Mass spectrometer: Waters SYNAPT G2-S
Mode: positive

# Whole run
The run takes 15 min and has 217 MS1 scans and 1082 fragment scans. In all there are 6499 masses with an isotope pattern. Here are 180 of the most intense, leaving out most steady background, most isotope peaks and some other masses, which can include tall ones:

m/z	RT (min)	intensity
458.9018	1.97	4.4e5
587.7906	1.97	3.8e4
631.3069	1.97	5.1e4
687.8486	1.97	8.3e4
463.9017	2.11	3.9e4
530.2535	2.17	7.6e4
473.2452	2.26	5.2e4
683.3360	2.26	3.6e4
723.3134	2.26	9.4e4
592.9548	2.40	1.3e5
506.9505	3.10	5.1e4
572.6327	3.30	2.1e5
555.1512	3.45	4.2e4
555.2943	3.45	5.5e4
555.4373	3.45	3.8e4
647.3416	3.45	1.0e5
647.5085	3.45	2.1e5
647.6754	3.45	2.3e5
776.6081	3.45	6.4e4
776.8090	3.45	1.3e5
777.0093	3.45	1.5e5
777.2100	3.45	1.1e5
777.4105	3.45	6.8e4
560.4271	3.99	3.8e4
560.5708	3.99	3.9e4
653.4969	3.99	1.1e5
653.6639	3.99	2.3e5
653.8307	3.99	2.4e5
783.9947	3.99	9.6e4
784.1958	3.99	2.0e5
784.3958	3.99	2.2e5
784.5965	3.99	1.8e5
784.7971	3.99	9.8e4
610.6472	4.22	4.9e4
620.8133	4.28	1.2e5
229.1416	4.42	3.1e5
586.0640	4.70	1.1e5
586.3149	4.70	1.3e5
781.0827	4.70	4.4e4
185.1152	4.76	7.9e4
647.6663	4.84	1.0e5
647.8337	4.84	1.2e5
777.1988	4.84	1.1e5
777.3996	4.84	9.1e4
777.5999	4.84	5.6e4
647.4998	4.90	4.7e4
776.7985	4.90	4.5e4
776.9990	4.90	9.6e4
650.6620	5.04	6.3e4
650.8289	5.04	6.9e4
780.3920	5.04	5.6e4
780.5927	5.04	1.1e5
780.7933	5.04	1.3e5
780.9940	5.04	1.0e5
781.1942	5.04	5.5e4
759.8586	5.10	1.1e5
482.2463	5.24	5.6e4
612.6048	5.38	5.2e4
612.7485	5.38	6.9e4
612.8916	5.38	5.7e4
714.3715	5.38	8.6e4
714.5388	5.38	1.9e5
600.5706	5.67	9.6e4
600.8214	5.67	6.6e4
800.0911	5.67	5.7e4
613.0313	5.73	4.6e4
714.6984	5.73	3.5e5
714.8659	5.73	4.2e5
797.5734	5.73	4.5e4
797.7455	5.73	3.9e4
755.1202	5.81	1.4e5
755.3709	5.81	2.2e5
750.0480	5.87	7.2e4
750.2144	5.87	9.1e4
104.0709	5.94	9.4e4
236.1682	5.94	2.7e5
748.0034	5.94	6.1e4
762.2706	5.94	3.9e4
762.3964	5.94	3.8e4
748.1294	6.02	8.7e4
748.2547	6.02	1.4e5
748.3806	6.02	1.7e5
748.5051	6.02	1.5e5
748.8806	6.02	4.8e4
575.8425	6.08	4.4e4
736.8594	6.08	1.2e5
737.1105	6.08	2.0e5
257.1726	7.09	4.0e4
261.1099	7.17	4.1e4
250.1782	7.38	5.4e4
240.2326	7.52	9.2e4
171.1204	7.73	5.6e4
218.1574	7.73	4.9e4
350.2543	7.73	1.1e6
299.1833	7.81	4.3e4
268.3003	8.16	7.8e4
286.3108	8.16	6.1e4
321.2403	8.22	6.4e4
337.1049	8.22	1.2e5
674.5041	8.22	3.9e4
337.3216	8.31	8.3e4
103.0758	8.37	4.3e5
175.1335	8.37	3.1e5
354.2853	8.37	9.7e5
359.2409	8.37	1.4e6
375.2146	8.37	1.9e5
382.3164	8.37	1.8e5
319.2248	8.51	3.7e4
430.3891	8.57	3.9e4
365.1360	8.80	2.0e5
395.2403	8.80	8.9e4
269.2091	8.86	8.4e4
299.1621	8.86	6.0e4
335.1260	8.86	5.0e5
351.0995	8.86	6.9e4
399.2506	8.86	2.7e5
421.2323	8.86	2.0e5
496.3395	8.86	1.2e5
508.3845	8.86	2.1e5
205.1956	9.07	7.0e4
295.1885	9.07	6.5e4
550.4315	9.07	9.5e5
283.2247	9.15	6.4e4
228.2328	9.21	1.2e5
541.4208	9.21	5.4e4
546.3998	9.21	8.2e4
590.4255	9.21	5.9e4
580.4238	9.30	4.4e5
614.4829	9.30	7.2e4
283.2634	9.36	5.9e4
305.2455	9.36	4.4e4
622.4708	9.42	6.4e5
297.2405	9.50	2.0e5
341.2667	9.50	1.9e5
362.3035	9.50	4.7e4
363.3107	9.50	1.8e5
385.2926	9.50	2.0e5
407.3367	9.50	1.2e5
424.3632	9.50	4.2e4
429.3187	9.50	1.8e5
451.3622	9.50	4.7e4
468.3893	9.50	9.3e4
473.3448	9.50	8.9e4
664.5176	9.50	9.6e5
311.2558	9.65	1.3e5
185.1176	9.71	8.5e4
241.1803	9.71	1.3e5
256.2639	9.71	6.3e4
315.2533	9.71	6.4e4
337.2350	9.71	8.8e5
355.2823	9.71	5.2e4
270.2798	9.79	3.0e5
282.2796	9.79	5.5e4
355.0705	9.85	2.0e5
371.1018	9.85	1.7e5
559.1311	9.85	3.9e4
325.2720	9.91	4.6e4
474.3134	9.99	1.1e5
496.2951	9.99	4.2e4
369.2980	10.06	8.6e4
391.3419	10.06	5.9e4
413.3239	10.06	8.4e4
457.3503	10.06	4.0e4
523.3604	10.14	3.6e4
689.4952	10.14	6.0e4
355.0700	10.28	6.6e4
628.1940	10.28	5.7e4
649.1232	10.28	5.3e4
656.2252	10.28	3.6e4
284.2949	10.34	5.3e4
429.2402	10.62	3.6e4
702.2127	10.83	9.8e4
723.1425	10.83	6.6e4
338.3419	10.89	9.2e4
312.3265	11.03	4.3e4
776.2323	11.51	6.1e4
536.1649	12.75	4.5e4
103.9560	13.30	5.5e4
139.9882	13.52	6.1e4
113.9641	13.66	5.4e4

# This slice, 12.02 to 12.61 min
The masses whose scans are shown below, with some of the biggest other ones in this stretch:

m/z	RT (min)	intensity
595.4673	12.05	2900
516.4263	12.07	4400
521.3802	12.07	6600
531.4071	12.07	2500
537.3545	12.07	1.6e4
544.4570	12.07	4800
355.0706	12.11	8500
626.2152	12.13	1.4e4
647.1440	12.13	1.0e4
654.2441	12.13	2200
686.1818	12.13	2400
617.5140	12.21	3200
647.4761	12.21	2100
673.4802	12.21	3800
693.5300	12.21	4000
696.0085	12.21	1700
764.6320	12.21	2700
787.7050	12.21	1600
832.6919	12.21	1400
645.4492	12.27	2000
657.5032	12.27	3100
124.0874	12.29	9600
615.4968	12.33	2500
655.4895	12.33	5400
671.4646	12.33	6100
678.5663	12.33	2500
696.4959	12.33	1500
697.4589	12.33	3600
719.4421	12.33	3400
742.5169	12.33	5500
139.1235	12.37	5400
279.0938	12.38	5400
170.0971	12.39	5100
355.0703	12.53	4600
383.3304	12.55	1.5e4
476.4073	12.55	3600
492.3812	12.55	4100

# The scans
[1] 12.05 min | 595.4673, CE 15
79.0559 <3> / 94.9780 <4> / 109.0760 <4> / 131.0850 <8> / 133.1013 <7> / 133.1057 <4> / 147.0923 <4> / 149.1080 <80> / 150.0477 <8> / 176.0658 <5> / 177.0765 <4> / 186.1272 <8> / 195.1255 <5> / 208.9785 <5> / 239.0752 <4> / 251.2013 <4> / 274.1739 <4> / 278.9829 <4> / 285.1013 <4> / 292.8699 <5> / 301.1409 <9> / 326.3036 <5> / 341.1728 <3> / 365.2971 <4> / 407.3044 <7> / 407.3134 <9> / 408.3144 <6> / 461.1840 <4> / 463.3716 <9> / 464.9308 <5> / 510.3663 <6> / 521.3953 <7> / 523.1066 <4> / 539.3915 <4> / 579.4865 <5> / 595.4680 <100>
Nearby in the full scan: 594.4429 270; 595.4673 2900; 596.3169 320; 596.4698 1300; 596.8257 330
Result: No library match. Candidate ion formulas, none certain: C34H63N2O6+ 0.09.

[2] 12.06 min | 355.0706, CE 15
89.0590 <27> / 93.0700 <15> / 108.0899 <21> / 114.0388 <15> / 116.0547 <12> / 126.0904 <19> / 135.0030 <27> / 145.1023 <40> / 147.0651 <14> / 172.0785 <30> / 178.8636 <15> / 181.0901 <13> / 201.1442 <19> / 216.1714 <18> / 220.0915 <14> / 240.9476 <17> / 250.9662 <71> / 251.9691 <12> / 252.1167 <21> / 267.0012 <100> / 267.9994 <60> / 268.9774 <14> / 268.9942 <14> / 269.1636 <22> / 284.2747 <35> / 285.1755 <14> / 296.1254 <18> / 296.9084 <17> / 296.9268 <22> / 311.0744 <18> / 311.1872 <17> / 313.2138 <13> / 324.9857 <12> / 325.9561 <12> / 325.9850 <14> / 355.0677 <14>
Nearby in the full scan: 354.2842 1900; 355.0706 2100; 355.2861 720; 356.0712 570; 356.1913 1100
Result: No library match. Formula: undetermined. The spectrum may be mixed.

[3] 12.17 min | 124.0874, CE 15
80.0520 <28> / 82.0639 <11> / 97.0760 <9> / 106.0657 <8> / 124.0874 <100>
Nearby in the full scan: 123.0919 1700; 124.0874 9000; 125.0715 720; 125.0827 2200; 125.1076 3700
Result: Ion formula probably C6H10N3+.

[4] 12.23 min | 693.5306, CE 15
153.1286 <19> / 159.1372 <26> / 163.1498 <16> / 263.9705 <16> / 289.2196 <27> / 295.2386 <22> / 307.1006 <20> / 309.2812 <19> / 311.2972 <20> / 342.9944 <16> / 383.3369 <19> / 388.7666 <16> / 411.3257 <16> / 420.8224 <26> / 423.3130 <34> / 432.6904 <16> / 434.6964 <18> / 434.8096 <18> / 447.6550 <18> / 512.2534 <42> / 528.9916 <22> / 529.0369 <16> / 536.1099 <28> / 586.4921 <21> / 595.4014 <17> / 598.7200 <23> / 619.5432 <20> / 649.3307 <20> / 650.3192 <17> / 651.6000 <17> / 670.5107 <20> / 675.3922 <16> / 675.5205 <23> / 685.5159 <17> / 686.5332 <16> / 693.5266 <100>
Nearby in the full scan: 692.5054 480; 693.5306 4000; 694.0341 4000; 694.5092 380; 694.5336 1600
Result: Reads as multiply charged ion. This ion alone may not settle the call. The spectrum may be mixed.

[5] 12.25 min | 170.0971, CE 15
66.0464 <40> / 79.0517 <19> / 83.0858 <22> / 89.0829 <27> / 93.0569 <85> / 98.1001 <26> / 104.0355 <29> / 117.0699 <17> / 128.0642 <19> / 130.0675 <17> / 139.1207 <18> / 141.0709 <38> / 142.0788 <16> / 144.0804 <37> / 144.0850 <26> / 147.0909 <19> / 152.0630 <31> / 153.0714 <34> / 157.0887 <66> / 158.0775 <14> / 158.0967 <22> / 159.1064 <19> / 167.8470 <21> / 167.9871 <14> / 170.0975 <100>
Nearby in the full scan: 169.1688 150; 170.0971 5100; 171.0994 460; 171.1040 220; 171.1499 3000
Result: Composition C12H12N+; not identified further. This scan alone may not settle the call.
Peaks:
170.0975 precursor
157.0887 C11H11N+•
152.0630 C12H8+•
144.0804 C10H10N+ (C2H2 lost)
142.0788 C11H10+•
141.0709 C11H9+ (CH3N lost)
117.0699 C9H9+ (C3H3N lost)
93.0569 C6H7N+•

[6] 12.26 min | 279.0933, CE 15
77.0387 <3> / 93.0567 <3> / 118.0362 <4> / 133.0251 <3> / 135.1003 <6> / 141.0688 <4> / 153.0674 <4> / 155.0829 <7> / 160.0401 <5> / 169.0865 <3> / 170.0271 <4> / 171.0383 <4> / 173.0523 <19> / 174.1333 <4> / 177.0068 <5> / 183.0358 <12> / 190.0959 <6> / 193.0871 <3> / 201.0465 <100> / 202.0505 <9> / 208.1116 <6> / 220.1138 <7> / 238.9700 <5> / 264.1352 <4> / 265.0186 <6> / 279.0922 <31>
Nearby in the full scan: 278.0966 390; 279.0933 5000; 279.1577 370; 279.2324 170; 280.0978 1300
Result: Tentatively Triphenylphosphine oxide, O=P(c1ccccc1)(c1ccccc1)c1ccccc1 (C18H15OP, [M+H]+). Likely class: Benzene and substituted derivatives.
Candidates for C18H15OP [M+H]+, with the chance of each:
Triphenylphosphine oxide, O=P(c1ccccc1)(c1ccccc1)c1ccccc1: 0.61
something else: 0.39
Peaks:
279.0922 precursor
201.0465 C12H10OP+ (C6H6 lost)

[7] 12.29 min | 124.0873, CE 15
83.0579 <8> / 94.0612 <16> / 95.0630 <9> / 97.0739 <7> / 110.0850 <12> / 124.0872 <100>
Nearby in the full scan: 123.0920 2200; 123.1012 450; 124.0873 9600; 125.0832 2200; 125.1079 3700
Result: Ion formula probably C6H10N3+. This scan alone may not settle the call.

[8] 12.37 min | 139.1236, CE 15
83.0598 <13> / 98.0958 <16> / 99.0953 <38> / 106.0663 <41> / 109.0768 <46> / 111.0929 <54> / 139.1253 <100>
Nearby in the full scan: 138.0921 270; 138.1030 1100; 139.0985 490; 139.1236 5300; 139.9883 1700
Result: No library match. Formula: undetermined. Precursor loses C2H4 to 111.0929.

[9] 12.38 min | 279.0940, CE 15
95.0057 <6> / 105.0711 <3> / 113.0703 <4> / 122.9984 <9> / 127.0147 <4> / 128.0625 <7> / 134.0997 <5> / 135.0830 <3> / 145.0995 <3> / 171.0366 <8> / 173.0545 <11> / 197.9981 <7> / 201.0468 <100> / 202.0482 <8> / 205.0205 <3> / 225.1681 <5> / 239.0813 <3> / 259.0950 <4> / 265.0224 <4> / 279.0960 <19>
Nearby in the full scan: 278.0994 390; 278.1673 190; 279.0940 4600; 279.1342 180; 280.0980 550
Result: Tentatively Triphenylphosphine oxide, O=P(c1ccccc1)(c1ccccc1)c1ccccc1 (C18H15OP, [M+H]+). Likely class: Benzene and substituted derivatives.
Candidates for C18H15OP [M+H]+, with the chance of each:
Triphenylphosphine oxide, O=P(c1ccccc1)(c1ccccc1)c1ccccc1: 0.61
something else: 0.39
Peaks:
279.0960 precursor
201.0468 C12H10OP+ (C6H6 lost)

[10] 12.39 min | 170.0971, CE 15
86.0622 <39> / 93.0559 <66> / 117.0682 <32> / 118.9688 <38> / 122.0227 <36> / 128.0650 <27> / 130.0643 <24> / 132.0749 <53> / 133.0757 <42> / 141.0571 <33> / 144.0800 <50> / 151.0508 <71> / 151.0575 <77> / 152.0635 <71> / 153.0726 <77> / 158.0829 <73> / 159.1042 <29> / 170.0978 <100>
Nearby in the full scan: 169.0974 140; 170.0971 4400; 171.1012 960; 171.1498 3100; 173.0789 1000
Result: Composition C12H12N+; not identified further. This scan alone may not settle the call. Much of the strong signal is not assigned to this ion.

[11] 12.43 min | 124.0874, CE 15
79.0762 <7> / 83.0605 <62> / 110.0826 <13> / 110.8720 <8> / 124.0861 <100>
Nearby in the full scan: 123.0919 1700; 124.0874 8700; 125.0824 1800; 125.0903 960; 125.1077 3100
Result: Composition C6H10N3+; not identified further. This scan alone may not settle the call.
Peaks:
124.0861 precursor
83.0605 C4H7N2+ (C2H3N lost)

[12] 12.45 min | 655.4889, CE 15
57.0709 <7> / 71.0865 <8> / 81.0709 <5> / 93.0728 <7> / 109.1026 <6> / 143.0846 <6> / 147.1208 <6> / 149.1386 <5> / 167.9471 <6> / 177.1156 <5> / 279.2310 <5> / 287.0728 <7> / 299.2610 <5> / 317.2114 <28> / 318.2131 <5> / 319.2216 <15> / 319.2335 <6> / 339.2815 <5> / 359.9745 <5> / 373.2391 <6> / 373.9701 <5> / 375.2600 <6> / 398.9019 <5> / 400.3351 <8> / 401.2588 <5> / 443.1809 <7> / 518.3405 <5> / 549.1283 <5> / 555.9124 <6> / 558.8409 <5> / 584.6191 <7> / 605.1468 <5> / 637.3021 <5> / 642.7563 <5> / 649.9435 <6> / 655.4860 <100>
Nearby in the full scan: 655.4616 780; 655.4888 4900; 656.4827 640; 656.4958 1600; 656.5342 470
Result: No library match. Formula: undetermined.

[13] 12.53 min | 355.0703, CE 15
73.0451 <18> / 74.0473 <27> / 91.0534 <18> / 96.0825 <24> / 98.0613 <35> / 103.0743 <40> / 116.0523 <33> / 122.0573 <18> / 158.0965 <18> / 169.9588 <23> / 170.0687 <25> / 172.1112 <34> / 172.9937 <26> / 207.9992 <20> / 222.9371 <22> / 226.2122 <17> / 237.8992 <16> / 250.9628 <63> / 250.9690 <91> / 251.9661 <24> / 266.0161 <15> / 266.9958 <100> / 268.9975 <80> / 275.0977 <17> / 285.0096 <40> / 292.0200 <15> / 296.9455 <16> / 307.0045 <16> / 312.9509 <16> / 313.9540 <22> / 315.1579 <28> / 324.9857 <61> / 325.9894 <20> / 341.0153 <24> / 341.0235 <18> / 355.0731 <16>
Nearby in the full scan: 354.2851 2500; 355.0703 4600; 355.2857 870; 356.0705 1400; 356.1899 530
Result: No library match. Formula: undetermined.

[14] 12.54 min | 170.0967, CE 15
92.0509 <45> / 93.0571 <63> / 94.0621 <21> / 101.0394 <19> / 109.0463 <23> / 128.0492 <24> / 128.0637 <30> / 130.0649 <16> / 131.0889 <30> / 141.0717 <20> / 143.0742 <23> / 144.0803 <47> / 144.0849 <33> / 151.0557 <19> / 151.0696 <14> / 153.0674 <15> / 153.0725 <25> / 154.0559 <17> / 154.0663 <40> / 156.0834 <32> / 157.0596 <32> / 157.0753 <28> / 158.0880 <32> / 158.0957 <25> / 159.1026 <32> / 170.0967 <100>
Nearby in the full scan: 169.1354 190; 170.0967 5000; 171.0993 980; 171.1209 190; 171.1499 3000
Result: Composition C12H12N+; not identified further. This scan alone may not settle the call.

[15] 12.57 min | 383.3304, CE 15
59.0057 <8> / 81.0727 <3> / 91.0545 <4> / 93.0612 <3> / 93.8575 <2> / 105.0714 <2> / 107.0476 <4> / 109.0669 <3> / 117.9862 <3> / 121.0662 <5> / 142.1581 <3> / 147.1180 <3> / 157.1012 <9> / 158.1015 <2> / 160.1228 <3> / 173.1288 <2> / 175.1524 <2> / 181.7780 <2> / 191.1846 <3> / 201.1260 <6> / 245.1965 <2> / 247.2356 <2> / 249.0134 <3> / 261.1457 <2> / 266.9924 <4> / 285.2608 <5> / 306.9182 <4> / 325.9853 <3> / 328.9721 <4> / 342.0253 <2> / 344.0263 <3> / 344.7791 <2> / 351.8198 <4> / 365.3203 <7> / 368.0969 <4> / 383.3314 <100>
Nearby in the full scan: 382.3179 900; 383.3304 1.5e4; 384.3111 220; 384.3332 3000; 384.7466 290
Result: Composition C27H43O+; not identified further. This scan alone may not settle the call.

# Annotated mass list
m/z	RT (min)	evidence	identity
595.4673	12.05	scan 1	unlabelled
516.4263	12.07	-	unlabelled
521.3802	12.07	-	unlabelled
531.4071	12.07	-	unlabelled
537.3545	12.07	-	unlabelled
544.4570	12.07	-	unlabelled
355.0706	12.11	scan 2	unlabelled
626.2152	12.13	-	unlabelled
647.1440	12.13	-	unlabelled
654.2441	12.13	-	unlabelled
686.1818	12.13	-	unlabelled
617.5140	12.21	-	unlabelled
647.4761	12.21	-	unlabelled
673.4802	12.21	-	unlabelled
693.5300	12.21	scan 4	probably a multiply charged ion
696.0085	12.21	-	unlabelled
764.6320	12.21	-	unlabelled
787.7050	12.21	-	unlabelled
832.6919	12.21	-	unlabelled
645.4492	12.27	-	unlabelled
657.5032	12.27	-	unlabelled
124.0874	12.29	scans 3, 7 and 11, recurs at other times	tentatively C6H10N3+ (perhaps background, or a peak's tail)
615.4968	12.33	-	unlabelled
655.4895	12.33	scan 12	unlabelled
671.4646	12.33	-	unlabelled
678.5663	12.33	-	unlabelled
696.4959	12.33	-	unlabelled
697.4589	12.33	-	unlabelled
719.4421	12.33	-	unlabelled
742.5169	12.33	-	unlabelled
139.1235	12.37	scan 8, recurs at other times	unlabelled (perhaps background, or a peak's tail)
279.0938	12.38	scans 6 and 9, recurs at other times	tentatively Triphenylphosphine oxide, C18H15OP [M+H]+, usually a lab contaminant (perhaps background, or a peak's tail)
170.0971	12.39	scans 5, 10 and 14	probably C12H12N+
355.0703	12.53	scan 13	unlabelled
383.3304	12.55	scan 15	probably C27H43O+
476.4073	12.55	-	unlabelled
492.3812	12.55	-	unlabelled